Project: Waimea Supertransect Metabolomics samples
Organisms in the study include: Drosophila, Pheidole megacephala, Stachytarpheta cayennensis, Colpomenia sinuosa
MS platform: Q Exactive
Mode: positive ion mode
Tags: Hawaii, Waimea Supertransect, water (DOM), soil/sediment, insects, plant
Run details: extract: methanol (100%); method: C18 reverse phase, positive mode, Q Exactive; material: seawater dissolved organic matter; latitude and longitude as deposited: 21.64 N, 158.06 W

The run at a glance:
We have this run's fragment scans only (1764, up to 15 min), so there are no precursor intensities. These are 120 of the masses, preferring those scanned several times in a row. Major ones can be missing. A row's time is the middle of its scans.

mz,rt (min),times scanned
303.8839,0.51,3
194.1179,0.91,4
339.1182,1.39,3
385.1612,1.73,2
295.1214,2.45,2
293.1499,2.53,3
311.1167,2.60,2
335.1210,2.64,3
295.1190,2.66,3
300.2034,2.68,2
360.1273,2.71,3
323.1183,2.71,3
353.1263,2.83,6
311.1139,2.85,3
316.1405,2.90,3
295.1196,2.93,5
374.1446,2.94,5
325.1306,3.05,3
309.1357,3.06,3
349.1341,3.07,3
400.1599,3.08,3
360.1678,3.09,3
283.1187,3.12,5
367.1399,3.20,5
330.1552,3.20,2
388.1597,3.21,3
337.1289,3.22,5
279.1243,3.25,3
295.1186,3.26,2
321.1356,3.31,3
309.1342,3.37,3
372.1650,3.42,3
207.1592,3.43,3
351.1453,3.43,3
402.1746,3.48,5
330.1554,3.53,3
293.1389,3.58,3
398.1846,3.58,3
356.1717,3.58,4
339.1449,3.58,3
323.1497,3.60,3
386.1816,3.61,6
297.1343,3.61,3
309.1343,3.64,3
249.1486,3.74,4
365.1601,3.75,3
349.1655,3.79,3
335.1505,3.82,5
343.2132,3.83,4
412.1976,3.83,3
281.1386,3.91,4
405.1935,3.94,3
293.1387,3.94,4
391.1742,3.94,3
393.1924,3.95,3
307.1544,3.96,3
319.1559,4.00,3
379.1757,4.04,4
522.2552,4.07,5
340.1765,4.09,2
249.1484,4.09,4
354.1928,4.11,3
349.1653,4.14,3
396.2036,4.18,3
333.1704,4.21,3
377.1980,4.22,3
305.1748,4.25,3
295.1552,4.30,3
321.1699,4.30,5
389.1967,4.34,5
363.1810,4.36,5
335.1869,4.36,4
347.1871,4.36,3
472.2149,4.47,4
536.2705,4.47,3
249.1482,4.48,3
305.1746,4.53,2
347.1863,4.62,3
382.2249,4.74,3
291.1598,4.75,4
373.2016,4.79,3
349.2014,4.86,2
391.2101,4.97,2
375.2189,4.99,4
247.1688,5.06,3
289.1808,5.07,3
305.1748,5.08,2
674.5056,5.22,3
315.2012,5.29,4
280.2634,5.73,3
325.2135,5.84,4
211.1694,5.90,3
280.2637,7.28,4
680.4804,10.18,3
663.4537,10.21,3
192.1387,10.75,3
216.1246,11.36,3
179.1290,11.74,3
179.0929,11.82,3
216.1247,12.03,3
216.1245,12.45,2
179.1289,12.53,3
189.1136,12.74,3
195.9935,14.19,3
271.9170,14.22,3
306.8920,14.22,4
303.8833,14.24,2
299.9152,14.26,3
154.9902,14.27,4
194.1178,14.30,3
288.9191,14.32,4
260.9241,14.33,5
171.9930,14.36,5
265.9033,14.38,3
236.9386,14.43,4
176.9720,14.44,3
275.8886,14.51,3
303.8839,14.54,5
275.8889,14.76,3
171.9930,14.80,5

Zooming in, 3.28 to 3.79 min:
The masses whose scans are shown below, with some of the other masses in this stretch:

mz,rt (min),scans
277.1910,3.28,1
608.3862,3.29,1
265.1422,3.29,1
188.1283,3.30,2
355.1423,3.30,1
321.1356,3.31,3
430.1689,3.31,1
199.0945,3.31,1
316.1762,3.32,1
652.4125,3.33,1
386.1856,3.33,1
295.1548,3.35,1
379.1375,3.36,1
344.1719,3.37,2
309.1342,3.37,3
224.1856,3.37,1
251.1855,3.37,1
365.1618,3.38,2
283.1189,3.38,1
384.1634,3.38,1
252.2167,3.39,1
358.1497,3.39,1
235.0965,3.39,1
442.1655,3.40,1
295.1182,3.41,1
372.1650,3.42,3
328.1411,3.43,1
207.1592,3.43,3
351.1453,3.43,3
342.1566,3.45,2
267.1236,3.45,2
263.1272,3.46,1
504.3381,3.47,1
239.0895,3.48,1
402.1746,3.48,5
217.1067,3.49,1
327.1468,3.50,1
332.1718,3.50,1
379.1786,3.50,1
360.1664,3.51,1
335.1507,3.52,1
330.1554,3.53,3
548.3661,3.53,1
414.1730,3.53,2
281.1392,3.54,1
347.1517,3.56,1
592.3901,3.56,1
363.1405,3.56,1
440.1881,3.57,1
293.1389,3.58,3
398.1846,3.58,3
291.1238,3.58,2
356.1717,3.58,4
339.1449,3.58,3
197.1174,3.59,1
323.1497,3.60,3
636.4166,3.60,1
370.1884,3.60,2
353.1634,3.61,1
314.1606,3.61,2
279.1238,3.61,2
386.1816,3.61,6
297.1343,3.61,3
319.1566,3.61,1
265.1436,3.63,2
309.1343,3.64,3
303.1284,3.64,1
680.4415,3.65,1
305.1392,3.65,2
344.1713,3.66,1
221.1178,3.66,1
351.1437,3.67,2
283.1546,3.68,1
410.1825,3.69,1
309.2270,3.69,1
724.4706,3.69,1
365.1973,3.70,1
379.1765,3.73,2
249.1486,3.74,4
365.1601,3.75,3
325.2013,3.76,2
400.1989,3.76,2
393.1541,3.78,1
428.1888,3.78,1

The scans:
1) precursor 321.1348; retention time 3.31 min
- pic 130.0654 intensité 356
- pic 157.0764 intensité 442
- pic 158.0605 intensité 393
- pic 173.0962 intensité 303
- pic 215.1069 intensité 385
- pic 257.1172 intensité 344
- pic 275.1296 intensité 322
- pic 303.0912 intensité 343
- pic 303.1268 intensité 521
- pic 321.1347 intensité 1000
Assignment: Ion C17H21O6+, likely [M+H]+ of C17H20O6; structure open. A better scan would help confirm this. Confidence 0.79.
Fragment ions:
  321.1347 C17H21O6+ precursor
  275.1296 C16H19O4+ (loss of CH2O2)
  257.1172 C16H17O3+ (loss of CH2O2 + H2O)
  215.1069 C14H15O2+
  173.0962 C12H13O+

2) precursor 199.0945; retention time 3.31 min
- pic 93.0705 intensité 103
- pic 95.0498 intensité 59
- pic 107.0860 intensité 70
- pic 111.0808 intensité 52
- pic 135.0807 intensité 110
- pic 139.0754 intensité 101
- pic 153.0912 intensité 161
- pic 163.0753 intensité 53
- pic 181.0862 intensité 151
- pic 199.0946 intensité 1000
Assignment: No confident match or formula.

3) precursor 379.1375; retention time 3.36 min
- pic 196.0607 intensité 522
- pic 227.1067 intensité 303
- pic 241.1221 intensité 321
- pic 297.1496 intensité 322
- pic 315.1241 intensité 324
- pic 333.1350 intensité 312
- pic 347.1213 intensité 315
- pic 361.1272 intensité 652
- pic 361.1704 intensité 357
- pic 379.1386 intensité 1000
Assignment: Composition C19H23O8+; not identified further. Confidence 0.98.
Fragment ions:
  379.1386 C19H23O8+ precursor
  333.1350 C18H21O6+ (loss of CH2O2)
  315.1241 C18H19O5+ (loss of CH2O2 + H2O)
  241.1221 C16H17O2+
  227.1067 C15H15O2+

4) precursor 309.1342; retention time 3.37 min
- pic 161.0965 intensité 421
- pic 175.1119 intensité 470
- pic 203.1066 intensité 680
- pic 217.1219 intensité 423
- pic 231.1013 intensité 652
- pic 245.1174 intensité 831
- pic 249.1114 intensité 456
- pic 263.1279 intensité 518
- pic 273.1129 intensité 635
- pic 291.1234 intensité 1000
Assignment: Precursor loses H2O to 291.1234, 2 H2O to 273.1129. Tentative formulas, best first: C16H21O6+ 0.72; C17H17N4O2+ 0.27. If right, neutral C16H20O6, [M+H]+. Under C16H21O6+: assigned product ions: 291.1234 C16H19O5+, 273.1129 C16H17O4+, 263.1279 C15H19O4+, 245.1174 C15H17O3+, 231.1013 C14H15O3+, 217.1219 C14H17O2+, 203.1066 C13H15O2+, 175.1119 C12H15O+, 161.0965 C11H13O+. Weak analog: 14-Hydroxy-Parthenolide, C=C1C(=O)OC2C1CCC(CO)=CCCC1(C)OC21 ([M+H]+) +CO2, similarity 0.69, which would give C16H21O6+.

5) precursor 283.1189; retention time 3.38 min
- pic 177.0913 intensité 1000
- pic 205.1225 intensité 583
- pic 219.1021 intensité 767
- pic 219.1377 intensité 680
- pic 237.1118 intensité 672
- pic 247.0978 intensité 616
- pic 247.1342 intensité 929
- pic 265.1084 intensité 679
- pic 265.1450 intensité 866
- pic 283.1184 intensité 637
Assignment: [M+H]+ of C14H18O6; a weak lead is CC1CCC2C(=O)C(=O)OC3OC4(C)CCC1C32OO4 or something close to it. Confidence 0.51.
Possible structures for C14H18O6 [M+H]+ (probability):
  CC1CCC2C(=O)C(=O)OC3OC4(C)CCC1C32OO4: 21%
  something else: 79%
Fragment ions:
  283.1184 C14H19O6+ precursor
  265.1084 C14H17O5+ (loss of H2O)
  247.0978 C14H15O4+ (loss of 2 H2O)
  237.1118 C13H17O4+ (loss of CH2O2)
  219.1021 C13H15O3+ (loss of CH2O2 + H2O)
  205.1225 C13H17O2+ (loss of CH2O4)
  177.0913 C11H13O2+

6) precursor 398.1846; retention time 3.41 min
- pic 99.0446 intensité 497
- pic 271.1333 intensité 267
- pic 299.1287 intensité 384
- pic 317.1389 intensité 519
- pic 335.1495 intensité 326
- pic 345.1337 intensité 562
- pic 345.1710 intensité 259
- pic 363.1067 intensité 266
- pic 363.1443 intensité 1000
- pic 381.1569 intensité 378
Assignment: Small ions: 99.0446 C5H7O2+.

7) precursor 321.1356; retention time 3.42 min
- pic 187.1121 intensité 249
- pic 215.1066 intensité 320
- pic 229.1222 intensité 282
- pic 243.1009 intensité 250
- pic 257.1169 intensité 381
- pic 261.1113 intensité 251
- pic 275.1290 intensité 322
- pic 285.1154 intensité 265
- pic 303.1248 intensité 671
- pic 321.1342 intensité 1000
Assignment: Ion C17H21O6+, likely [M+H]+ of C17H20O6; structure open. Confidence 0.82.
Fragment ions:
  321.1342 C17H21O6+ precursor
  303.1248 C17H19O5+ (loss of H2O)
  275.1290 C16H19O4+ (loss of CH2O2)
  257.1169 C16H17O3+ (loss of CH2O2 + H2O)
  229.1222 C15H17O2+ (loss of C2H4O4)
  215.1066 C14H15O2+
  187.1121 C13H15O+

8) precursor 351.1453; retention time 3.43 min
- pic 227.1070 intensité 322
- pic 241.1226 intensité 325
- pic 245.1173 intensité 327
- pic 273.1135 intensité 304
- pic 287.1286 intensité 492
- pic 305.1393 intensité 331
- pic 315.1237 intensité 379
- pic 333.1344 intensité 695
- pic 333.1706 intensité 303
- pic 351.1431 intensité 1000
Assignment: Ion formula probably C18H23O7+. Confidence 0.82.
Fragment ions:
  351.1431 C18H23O7+ precursor
  333.1344 C18H21O6+ (loss of H2O)
  315.1237 C18H19O5+ (loss of 2 H2O)
  305.1393 C17H21O5+ (loss of CH2O2)
  287.1286 C17H19O4+ (loss of CH2O2 + H2O)
  273.1135 C16H17O4+ (loss of C2H6O3)
  245.1173 C15H17O3+
  241.1226 C16H17O2+
  227.1070 C15H15O2+

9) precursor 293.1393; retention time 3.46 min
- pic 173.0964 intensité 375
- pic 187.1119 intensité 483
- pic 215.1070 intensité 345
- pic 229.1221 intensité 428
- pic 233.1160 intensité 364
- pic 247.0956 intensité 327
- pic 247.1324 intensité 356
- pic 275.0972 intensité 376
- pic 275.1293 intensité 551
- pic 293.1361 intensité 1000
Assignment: Precursor loses H2O to 275.1293. Tentative formulas, best first: C16H21O5+ 0.90. If right, neutral C16H20O5, [M+H]+. Under C16H21O5+: assigned ions: 275.1293 C16H19O4+, 247.1324 C15H19O3+, 229.1221 C15H17O2+, 215.1070 C14H15O2+, 187.1119 C13H15O+, 173.0964 C12H13O+. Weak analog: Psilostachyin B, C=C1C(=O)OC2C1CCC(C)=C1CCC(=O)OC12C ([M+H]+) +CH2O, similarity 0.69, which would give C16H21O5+.

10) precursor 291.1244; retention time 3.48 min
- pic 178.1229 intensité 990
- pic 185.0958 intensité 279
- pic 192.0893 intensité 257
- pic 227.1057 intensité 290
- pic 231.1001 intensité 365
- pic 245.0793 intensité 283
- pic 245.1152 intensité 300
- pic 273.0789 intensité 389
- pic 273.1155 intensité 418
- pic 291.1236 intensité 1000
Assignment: Composition C16H19O5+; not identified further. Possibly formed in the source.

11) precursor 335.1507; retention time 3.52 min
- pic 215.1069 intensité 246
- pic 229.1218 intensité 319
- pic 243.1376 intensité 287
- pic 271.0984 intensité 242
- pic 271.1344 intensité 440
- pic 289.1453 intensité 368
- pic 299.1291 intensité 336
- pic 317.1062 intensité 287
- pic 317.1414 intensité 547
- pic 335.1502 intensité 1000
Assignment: Ion C18H23O6+, likely [M+H]+ of C18H22O6; structure open. Confidence 0.86.
Fragment ions:
  335.1502 C18H23O6+ precursor
  317.1414 C18H21O5+ (loss of H2O)
  299.1291 C18H19O4+ (loss of 2 H2O)
  289.1453 C17H21O4+ (loss of CH2O2)
  271.1344 C17H19O3+ (loss of CH2O2 + H2O)
  271.0984 C16H15O4+
  243.1376 C16H19O2+ (loss of C2H4O4)
  215.1069 C14H15O2+

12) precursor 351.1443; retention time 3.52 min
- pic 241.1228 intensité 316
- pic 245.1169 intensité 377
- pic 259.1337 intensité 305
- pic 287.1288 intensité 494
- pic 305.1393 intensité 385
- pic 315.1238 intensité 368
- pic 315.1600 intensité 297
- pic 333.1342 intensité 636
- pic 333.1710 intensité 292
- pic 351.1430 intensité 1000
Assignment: Ion C18H23O7+, likely [M+H]+ of C18H22O7; structure open. Confidence 0.84.
Fragment ions:
  351.1430 C18H23O7+ precursor
  333.1342 C18H21O6+ (loss of H2O)
  315.1238 C18H19O5+ (loss of 2 H2O)
  305.1393 C17H21O5+ (loss of CH2O2)
  287.1288 C17H19O4+ (loss of CH2O2 + H2O)
  259.1337 C16H19O3+ (loss of C2H4O4)
  245.1169 C15H17O3+
  241.1228 C16H17O2+

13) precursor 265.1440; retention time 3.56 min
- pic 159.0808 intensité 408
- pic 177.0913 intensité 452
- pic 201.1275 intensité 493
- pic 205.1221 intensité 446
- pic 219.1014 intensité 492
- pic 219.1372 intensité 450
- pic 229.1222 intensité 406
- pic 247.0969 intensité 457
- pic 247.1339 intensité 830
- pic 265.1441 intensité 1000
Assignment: Composition C15H21O4+; not identified further. Confidence 1.00.
Fragment ions:
  265.1441 C15H21O4+ precursor
  247.1339 C15H19O3+ (loss of H2O)
  229.1222 C15H17O2+ (loss of 2 H2O)
  219.1014 C13H15O3+ (loss of C2H6O)
  205.1221 C13H17O2+ (loss of C2H4O2)
  201.1275 C14H17O+ (loss of CH2O2 + H2O)
  177.0913 C11H13O2+ (loss of C4H8O2)
  159.0808 C11H11O+

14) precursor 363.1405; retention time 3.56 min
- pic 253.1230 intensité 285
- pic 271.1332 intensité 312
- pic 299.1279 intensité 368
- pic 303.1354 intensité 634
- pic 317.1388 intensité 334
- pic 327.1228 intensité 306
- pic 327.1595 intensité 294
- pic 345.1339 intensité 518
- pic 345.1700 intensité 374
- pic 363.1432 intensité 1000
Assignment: Unknown.

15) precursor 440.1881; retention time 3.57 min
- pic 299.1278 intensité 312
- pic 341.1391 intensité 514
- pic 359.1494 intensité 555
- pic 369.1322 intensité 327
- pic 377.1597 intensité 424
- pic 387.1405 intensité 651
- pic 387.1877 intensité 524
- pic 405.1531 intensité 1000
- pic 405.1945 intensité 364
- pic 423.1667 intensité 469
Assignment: Ion C21H30NO9+, likely [M+NH4]+ of C21H26O9; structure open. Confidence 0.94.
Fragment ions:
  423.1667 C21H27O9+ (loss of NH3)
  377.1597 C20H25O7+ (loss of CH5NO2)
  359.1494 C20H23O6+
  341.1391 C20H21O5+
  299.1278 C18H19O4+

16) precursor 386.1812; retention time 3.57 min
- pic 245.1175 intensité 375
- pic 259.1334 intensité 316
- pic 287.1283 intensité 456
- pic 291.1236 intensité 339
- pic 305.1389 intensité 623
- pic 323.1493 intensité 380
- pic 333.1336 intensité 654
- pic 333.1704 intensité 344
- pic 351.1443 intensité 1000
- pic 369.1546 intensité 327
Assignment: Ion C18H28NO8+, likely [M+NH4]+ of C18H24O8; structure open. Confidence 0.97.
Fragment ions:
  369.1546 C18H25O8+ (loss of NH3)
  351.1443 C18H23O7+ (loss of H2O + NH3)
  333.1336 C18H21O6+ (loss of 2 H2O + NH3)
  323.1493 C17H23O6+ (loss of CH5NO2)
  305.1389 C17H21O5+
  291.1236 C16H19O5+
  287.1283 C17H19O4+
  259.1334 C16H19O3+
  245.1175 C15H17O3+

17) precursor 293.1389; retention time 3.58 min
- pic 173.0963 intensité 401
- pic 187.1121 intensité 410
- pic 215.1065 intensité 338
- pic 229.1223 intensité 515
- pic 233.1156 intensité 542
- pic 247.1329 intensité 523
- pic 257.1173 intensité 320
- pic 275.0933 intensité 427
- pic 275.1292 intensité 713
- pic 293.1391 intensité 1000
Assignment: Composition C16H21O5+; not identified further. Confidence 1.00.
Fragment ions:
  293.1391 C16H21O5+ precursor
  275.1292 C16H19O4+ (loss of H2O)
  257.1173 C16H17O3+ (loss of 2 H2O)
  247.1329 C15H19O3+ (loss of CH2O2)
  229.1223 C15H17O2+ (loss of CH2O2 + H2O)
  215.1065 C14H15O2+ (loss of C2H6O3)
  187.1121 C13H15O+
  173.0963 C12H13O+

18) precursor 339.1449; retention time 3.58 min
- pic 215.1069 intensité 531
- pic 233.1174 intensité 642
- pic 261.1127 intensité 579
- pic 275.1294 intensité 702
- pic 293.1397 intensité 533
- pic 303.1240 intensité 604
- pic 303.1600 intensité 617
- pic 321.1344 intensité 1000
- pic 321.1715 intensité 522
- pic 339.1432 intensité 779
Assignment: Ion C17H23O7+, likely [M+H]+ of C17H22O7; structure open. Confidence 0.97.
Fragment ions:
  339.1432 C17H23O7+ precursor
  321.1344 C17H21O6+ (loss of H2O)
  303.1240 C17H19O5+ (loss of 2 H2O)
  293.1397 C16H21O5+ (loss of CH2O2)
  275.1294 C16H19O4+ (loss of CH2O2 + H2O)
  261.1127 C15H17O4+ (loss of C2H6O3)
  233.1174 C14H17O3+
  215.1069 C14H15O2+

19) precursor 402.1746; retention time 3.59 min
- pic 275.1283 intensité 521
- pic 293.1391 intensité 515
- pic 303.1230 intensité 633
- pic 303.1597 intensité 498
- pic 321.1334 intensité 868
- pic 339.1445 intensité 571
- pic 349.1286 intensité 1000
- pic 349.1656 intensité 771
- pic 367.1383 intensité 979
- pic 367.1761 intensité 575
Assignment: Reads as calcium adduct ion (CaC16H32N3O4S+). Confidence 0.64.

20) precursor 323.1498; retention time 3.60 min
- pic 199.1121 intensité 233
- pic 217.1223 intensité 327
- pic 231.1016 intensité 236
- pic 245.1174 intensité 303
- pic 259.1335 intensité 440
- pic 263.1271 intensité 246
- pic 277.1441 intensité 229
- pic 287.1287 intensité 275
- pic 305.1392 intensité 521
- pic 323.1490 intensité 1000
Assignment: Ion C17H23O6+, likely [M+H]+ of C17H22O6; structure open. Confidence 0.86.
Fragment ions:
  323.1490 C17H23O6+ precursor
  305.1392 C17H21O5+ (loss of H2O)
  287.1287 C17H19O4+ (loss of 2 H2O)
  277.1441 C16H21O4+ (loss of CH2O2)
  259.1335 C16H19O3+ (loss of CH2O2 + H2O)
  245.1174 C15H17O3+ (loss of C2H6O3)
  231.1016 C14H15O3+ (loss of C3H8O3)
  217.1223 C14H17O2+
  199.1121 C14H15O+

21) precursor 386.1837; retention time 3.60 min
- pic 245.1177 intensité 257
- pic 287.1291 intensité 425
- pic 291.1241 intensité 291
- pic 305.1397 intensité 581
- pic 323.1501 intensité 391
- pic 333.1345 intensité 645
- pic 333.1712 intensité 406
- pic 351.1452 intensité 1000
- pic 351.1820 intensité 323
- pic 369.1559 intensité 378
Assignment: Ion C18H28NO8+, likely [M+NH4]+ of C18H24O8; structure open. Confidence 0.97.
Fragment ions:
  369.1559 C18H25O8+ (loss of NH3)
  351.1452 C18H23O7+ (loss of H2O + NH3)
  333.1345 C18H21O6+ (loss of 2 H2O + NH3)
  323.1501 C17H23O6+ (loss of CH5NO2)
  305.1397 C17H21O5+
  291.1241 C16H19O5+
  287.1291 C17H19O4+
  245.1177 C15H17O3+

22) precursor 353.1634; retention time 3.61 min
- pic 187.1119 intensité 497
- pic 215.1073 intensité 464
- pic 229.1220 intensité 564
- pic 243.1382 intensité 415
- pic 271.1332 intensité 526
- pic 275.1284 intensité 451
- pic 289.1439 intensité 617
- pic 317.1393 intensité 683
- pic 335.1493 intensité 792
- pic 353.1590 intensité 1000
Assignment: Likely metal adduct ion. Confidence 0.53.

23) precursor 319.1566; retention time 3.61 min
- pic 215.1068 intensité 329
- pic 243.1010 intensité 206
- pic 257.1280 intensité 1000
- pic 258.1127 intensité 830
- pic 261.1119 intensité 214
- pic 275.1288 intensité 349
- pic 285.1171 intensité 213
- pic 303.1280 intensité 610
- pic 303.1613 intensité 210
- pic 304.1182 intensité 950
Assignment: Unknown.

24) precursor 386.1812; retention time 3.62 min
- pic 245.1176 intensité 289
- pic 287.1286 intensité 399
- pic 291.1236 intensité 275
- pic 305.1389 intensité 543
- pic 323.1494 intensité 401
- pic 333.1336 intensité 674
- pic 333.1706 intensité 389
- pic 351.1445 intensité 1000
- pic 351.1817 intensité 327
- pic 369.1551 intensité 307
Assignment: Ion C18H28NO8+, likely [M+NH4]+ of C18H24O8; structure open. Confidence 0.97.
Fragment ions:
  369.1551 C18H25O8+ (loss of NH3)
  351.1445 C18H23O7+ (loss of H2O + NH3)
  333.1336 C18H21O6+ (loss of 2 H2O + NH3)
  323.1494 C17H23O6+ (loss of CH5NO2)
  305.1389 C17H21O5+
  291.1236 C16H19O5+
  287.1286 C17H19O4+
  245.1176 C15H17O3+

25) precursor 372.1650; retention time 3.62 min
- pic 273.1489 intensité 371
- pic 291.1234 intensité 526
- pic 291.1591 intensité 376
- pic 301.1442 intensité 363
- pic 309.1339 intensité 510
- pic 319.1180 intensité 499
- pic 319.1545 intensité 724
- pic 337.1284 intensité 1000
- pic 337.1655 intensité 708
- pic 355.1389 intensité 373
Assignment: Ion C17H26NO8+, likely [M+NH4]+ of C17H22O8; structure open. Confidence 0.95.
Fragment ions:
  355.1389 C17H23O8+ (loss of NH3)
  337.1284 C17H21O7+ (loss of H2O + NH3)
  319.1180 C17H19O6+ (loss of 2 H2O + NH3)
  309.1339 C16H21O6+ (loss of CH5NO2)
  291.1234 C16H19O5+

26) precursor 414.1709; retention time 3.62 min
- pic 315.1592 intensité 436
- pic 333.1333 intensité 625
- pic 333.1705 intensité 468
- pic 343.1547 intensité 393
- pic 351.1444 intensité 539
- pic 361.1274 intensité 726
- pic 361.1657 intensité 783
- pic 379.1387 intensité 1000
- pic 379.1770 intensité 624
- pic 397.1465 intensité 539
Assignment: Likely metal adduct ion. Confidence 0.71.

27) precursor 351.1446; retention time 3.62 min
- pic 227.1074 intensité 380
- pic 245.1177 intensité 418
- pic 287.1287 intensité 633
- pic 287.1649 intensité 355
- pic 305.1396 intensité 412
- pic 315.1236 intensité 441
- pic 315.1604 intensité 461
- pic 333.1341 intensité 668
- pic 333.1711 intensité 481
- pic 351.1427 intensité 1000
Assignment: Comes out with scan 16, and the two masses fit one molecule, C18H24O8, as [M+NH4]+ there and [M+H-H2O]+ here. That would make the ion C18H23O7+.
Fragment ions:
  351.1427 C18H23O7+ precursor
  333.1341 C18H21O6+ (loss of H2O)
  315.1236 C18H19O5+ (loss of 2 H2O)
  305.1396 C17H21O5+ (loss of CH2O2)
  287.1287 C17H19O4+ (loss of CH2O2 + H2O)
  245.1177 C15H17O3+
  227.1074 C15H15O2+

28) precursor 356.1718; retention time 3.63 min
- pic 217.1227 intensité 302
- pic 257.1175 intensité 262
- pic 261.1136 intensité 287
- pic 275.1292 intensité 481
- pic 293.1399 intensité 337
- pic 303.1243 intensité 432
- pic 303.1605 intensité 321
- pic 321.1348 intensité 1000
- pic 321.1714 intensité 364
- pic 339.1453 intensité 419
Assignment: Appears at about the same time as scan 18, and together they fit one molecule, C17H22O7, as [M+H]+ there and [M+NH4]+ here. That would make the ion C17H26NO7+.
Fragment ions:
  339.1453 C17H23O7+ (loss of NH3)
  321.1348 C17H21O6+ (loss of H2O + NH3)
  303.1243 C17H19O5+ (loss of 2 H2O + NH3)
  293.1399 C16H21O5+ (loss of CH5NO2)
  275.1292 C16H19O4+
  261.1136 C15H17O4+
  257.1175 C16H17O3+
  217.1227 C14H17O2+

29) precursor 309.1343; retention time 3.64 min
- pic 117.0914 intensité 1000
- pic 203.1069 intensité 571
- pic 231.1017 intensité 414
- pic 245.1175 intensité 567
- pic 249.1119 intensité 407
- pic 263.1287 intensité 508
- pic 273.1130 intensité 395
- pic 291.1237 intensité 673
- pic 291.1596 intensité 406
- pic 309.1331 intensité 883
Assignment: Composition C16H21O6+; not identified further. Confidence 0.98.
Fragment ions:
  309.1331 C16H21O6+ precursor
  291.1237 C16H19O5+ (loss of H2O)
  273.1130 C16H17O4+ (loss of 2 H2O)
  263.1287 C15H19O4+ (loss of CH2O2)
  249.1119 C14H17O4+ (loss of C2H4O2)
  245.1175 C15H17O3+ (loss of CH2O2 + H2O)
  231.1017 C14H15O3+ (loss of C2H6O3)
  203.1069 C13H15O2+
  117.0914 C6H13O2+

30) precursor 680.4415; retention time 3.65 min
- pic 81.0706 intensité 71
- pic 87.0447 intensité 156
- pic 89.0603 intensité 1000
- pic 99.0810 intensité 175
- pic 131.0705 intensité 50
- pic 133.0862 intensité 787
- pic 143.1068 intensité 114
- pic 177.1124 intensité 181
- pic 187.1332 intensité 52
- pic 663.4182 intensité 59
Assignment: [M+NH4]+ of C30H62O15; a weak lead is OCCOCCOCCOCCOCCOCCOCCCCOCCOCCOCCOCCOCCOCCOCCO or something close to it. Confidence 0.52. Class: Organooxygen compounds.
Fragment ions:
  663.4182 C30H63O15+ (loss of NH3)
  187.1332 C10H19O3+
  177.1124 C8H17O4+
  143.1068 C8H15O2+
  133.0862 C6H13O3+
  131.0705 C6H11O3+
  99.0810 C6H11O+
  89.0603 C4H9O2+
  87.0447 C4H7O2+
  81.0706 C6H9+

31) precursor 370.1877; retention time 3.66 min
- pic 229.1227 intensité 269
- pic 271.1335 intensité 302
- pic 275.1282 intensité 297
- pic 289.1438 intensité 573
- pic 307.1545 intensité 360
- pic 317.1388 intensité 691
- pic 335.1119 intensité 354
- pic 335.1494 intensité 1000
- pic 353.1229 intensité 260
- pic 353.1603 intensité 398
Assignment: Reads as calcium adduct ion (CaC17H32NO5+). Confidence 0.68.

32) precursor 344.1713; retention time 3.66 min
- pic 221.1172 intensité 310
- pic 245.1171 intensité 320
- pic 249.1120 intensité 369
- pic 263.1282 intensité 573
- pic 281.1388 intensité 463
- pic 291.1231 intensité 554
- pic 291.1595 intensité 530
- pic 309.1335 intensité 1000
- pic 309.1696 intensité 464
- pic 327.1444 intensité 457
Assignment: Ion C16H26NO7+, likely [M+NH4]+ of C16H22O7; structure open. Confidence 0.77.
Fragment ions:
  327.1444 C16H23O7+ (loss of NH3)
  309.1335 C16H21O6+ (loss of H2O + NH3)
  291.1231 C16H19O5+ (loss of 2 H2O + NH3)
  281.1388 C15H21O5+ (loss of CH5NO2)
  263.1282 C15H19O4+
  249.1120 C14H17O4+
  245.1171 C15H17O3+
  221.1172 C13H17O3+

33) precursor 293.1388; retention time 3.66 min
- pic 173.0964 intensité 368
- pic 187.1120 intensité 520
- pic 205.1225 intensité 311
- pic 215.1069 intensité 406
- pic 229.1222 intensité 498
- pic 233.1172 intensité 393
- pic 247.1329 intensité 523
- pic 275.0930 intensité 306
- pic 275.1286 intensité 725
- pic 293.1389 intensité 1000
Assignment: Composition C16H21O5+; not identified further. Confidence 1.00.
Fragment ions:
  293.1389 C16H21O5+ precursor
  275.1286 C16H19O4+ (loss of H2O)
  247.1329 C15H19O3+ (loss of CH2O2)
  233.1172 C14H17O3+ (loss of C2H4O2)
  229.1222 C15H17O2+ (loss of CH2O2 + H2O)
  215.1069 C14H15O2+ (loss of C2H6O3)
  205.1225 C13H17O2+ (loss of C3H4O3)
  187.1120 C13H15O+
  173.0964 C12H13O+

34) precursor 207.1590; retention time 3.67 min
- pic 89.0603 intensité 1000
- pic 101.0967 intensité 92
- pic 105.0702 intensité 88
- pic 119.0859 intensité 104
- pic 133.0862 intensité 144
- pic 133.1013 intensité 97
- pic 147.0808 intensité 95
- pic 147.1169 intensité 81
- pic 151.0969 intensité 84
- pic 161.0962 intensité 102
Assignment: [M+H]+ of C10H22O4; a weak lead is Triethylene glycol monobutyl ether, CCCCOCCOCCOCCO or something close to it. Confidence 0.63. Class: Organooxygen compounds.
Fragment ions:
  151.0969 C6H15O4+ (loss of C4H8)
  133.0862 C6H13O3+ (loss of C4H10O)
  119.0859 C9H11+
  105.0702 C8H9+
  101.0967 C6H13O+
  89.0603 C4H9O2+

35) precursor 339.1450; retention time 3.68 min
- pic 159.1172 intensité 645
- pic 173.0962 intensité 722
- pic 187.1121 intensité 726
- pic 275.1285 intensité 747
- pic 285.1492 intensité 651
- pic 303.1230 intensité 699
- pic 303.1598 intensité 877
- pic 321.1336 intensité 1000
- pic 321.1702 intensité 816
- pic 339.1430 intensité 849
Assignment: Ion C17H23O7+, likely [M+H]+ of C17H22O7; structure open. Confidence 0.93.
Fragment ions:
  339.1430 C17H23O7+ precursor
  321.1336 C17H21O6+ (loss of H2O)
  303.1230 C17H19O5+ (loss of 2 H2O)
  275.1285 C16H19O4+ (loss of CH2O2 + H2O)
  187.1121 C13H15O+
  173.0962 C12H13O+
  159.1172 C12H15+

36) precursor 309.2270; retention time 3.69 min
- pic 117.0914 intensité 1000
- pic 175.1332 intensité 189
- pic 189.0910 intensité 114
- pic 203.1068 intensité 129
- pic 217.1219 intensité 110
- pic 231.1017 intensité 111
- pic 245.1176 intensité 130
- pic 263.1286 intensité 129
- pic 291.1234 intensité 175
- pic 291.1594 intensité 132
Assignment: [M+H]+ of C15H32O6; a weak lead is PPG (5), CC(O)COC(C)COC(C)COC(C)COC(C)CO or something close to it.

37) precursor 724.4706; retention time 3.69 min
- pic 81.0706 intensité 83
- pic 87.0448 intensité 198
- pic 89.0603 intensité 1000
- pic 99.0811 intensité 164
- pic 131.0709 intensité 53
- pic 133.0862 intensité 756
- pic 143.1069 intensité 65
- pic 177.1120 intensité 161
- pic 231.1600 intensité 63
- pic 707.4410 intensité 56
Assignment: Ion C32H70NO16+, likely [M+NH4]+ of C32H66O16; structure open. Confidence 0.79. Class: Organooxygen compounds.
Fragment ions:
  707.4410 C32H67O16+ (loss of NH3)
  231.1600 C12H23O4+
  177.1120 C8H17O4+
  143.1069 C8H15O2+
  133.0862 C6H13O3+
  131.0709 C6H11O3+
  99.0811 C6H11O+
  89.0603 C4H9O2+
  87.0448 C4H7O2+
  81.0706 C6H9+

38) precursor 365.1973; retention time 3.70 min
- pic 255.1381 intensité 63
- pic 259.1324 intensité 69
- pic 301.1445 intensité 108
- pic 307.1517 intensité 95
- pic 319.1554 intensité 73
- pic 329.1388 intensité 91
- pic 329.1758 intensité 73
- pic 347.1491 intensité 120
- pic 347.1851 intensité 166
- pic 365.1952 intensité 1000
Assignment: Likely metal adduct ion. Confidence 0.62.

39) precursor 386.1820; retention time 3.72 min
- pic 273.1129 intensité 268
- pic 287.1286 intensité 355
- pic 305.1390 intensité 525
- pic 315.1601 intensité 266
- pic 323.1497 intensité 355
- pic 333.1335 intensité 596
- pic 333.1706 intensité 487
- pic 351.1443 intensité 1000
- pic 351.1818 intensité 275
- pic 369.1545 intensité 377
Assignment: Ion C18H28NO8+, likely [M+NH4]+ of C18H24O8; structure open. Confidence 0.96.
Fragment ions:
  369.1545 C18H25O8+ (loss of NH3)
  351.1443 C18H23O7+ (loss of H2O + NH3)
  333.1335 C18H21O6+ (loss of 2 H2O + NH3)
  323.1497 C17H23O6+ (loss of CH5NO2)
  305.1390 C17H21O5+
  287.1286 C17H19O4+
  273.1129 C16H17O4+

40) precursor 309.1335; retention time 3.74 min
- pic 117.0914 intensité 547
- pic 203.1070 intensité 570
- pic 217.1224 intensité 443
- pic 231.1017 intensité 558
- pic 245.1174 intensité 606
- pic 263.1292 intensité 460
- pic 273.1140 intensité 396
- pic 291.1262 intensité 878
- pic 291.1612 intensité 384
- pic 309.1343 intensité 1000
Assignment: Comes out with scan 32, and together they fit one molecule, C16H22O7, as [M+NH4]+ there and [M+H-H2O]+ here. The ion is then C16H21O6+.
Fragment ions:
  309.1343 C16H21O6+ precursor
  273.1140 C16H17O4+ (loss of 2 H2O)
  263.1292 C15H19O4+ (loss of CH2O2)
  245.1174 C15H17O3+ (loss of CH2O2 + H2O)
  231.1017 C14H15O3+ (loss of C2H6O3)
  217.1224 C14H17O2+ (loss of C2H4O4)
  203.1070 C13H15O2+
  117.0914 C6H13O2+

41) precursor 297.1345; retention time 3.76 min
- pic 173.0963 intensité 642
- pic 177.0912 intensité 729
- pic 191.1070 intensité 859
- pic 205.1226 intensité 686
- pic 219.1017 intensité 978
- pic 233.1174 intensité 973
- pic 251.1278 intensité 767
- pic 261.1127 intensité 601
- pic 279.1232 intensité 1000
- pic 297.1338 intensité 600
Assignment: Composition C15H21O6+; not identified further. Confidence 1.00.
Fragment ions:
  297.1338 C15H21O6+ precursor
  279.1232 C15H19O5+ (loss of H2O)
  261.1127 C15H17O4+ (loss of 2 H2O)
  251.1278 C14H19O4+ (loss of CH2O2)
  233.1174 C14H17O3+ (loss of CH2O2 + H2O)
  219.1017 C13H15O3+ (loss of C2H6O3)
  205.1226 C13H17O2+ (loss of C2H4O4)
  191.1070 C12H15O2+
  177.0912 C11H13O2+
  173.0963 C12H13O+

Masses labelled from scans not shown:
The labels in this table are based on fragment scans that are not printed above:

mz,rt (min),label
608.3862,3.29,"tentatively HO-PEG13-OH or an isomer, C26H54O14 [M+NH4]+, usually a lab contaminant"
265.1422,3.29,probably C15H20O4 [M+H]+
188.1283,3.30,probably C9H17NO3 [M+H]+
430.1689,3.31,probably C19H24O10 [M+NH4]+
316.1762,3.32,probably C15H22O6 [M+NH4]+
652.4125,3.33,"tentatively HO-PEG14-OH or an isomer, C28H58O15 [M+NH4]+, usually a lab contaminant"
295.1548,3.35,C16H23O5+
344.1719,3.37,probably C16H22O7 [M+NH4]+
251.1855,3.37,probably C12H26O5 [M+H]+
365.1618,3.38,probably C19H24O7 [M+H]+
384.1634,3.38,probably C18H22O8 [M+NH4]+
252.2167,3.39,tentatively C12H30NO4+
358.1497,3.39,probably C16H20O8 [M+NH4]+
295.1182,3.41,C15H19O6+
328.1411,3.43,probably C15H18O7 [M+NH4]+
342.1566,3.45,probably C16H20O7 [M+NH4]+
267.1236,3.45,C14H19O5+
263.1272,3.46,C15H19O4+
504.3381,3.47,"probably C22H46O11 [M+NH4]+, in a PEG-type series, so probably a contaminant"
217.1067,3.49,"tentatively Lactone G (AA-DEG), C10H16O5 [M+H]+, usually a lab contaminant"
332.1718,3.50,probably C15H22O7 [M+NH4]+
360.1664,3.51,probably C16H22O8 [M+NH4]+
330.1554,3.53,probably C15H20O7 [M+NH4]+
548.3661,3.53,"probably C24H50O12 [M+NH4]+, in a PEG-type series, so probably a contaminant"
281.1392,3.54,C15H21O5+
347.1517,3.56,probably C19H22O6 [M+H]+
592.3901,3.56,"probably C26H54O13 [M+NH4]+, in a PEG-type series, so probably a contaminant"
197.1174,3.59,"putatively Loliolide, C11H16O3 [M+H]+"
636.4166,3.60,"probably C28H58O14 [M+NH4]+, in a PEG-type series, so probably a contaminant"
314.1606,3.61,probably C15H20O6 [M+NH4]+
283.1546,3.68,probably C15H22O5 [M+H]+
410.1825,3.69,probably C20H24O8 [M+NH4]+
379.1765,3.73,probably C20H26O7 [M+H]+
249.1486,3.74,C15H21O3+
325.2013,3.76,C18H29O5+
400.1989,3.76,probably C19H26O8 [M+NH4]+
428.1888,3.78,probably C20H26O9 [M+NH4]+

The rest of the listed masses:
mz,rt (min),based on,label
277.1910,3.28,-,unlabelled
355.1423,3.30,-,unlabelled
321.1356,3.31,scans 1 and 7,probably C17H20O6 [M+H]+
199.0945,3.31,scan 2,unlabelled
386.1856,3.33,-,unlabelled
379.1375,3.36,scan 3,C19H23O8+
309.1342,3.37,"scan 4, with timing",probably [M+H-H2O]+ of the molecule that gives 344.1719 (C16H22O7)
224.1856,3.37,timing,"probably [M+NH4]+ of the molecule that gives 207.1592 (tentatively Triethylene glycol monobutyl ether or an isomer), usually a lab contaminant"
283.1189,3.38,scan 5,"tentatively CC1CCC2C(=O)C(=O)OC3OC4(C)CCC1C32OO4 or an isomer, C14H18O6 [M+H]+"
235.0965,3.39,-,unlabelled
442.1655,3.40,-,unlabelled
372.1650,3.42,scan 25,probably C17H22O8 [M+NH4]+
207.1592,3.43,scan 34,"tentatively Triethylene glycol monobutyl ether or an isomer, C10H22O4 [M+H]+, usually a lab contaminant"
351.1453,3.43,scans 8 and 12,probably C18H22O7 [M+H]+
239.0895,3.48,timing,"probably [M+Na]+ of the molecule that gives 217.1067 (tentatively Lactone G (AA-DEG)), usually a lab contaminant"
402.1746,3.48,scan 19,probably a calcium adduct ion
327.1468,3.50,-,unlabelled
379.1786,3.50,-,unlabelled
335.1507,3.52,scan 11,probably C18H22O6 [M+H]+
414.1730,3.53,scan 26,probably a metal adduct ion
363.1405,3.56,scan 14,unlabelled
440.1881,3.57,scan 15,probably C21H26O9 [M+NH4]+
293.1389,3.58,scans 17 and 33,C16H21O5+
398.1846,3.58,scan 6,unlabelled
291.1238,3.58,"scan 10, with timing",probably [M+H-H2O]+ of the molecule that gives 309.1343 (C16H20O6)
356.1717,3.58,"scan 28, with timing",probably [M+NH4]+ of the molecule that gives 339.1449 (C17H22O7)
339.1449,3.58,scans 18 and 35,probably C17H22O7 [M+H]+
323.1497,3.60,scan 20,probably C17H22O6 [M+H]+
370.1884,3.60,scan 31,probably a calcium adduct ion
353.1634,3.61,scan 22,probably a metal adduct ion
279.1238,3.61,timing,probably [M+H-H2O]+ of the molecule that gives 314.1606 (C15H20O6)
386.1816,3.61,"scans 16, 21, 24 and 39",probably C18H24O8 [M+NH4]+
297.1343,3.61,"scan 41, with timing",probably [M+H]+ of the molecule that gives 314.1606 (C15H20O6)
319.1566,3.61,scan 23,unlabelled
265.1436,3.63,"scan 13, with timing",probably [M+H-H2O]+ of the molecule that gives 283.1546 (C15H22O5)
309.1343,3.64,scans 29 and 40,probably C16H20O6 [M+H]+
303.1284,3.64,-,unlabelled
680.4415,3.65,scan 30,"tentatively OCCOCCOCCOCCOCCOCCOCCCCOCCOCCOCCOCCOCCOCCOCCO or an isomer, C30H62O15 [M+NH4]+, usually a lab contaminant"
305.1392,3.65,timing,probably [M+H-H2O]+ of the molecule that gives 323.1497 (C17H22O6)
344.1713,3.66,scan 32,probably C16H22O7 [M+NH4]+
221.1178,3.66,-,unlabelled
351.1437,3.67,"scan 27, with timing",probably [M+H-H2O]+ of the molecule that gives 386.1816 (C18H24O8)
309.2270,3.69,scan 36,"tentatively PPG (5) or an isomer, C15H32O6 [M+H]+, usually a lab contaminant"
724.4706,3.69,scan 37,"probably C32H66O16 [M+NH4]+, in a PEG-type series, so probably a contaminant"
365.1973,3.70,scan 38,probably a metal adduct ion
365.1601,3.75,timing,probably [M+H-H2O]+ of the molecule that gives 400.1989 (C19H26O8)
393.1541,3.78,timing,probably [M+H-H2O]+ of the molecule that gives 428.1888 (C20H26O9)

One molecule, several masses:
- At 3.37 min, 2 masses probably come from one molecule, C16H22O7: 344.1719 [M+NH4]+ and 309.1342 [M+H-H2O]+.
- At 3.43 min, 2 masses probably come from one molecule, tentatively Triethylene glycol monobutyl ether or an isomer (C10H22O4), usually a lab contaminant: 207.1592 [M+H]+ and 224.1856 [M+NH4]+.
- At 3.49 min, 2 masses probably come from one molecule, tentatively Lactone G (AA-DEG) (C10H16O5), usually a lab contaminant: 217.1067 [M+H]+ and 239.0895 [M+Na]+.
- At 3.58 min, 2 masses probably come from one molecule, C17H22O7: 339.1449 [M+H]+ and 356.1717 [M+NH4]+.
- At 3.60 min, 2 masses probably come from one molecule, C17H22O6: 323.1497 [M+H]+ and 305.1392 [M+H-H2O]+.
- At 3.61 min, 3 masses probably come from one molecule, C15H20O6: 314.1606 [M+NH4]+, 297.1343 [M+H]+ and 279.1238 [M+H-H2O]+.
- At 3.61 min, 2 masses probably come from one molecule, C18H24O8: 386.1816 [M+NH4]+ and 351.1437 [M+H-H2O]+.
- At 3.64 min, 2 masses probably come from one molecule, C16H20O6: 309.1343 [M+H]+ and 291.1238 [M+H-H2O]+.
- At 3.68 min, 2 masses probably come from one molecule, C15H22O5: 283.1546 [M+H]+ and 265.1436 [M+H-H2O]+.
- At 3.76 min, 2 masses probably come from one molecule, C19H26O8: 400.1989 [M+NH4]+ and 365.1601 [M+H-H2O]+.
- At 3.78 min, 2 masses probably come from one molecule, C20H26O9: 428.1888 [M+NH4]+ and 393.1541 [M+H-H2O]+.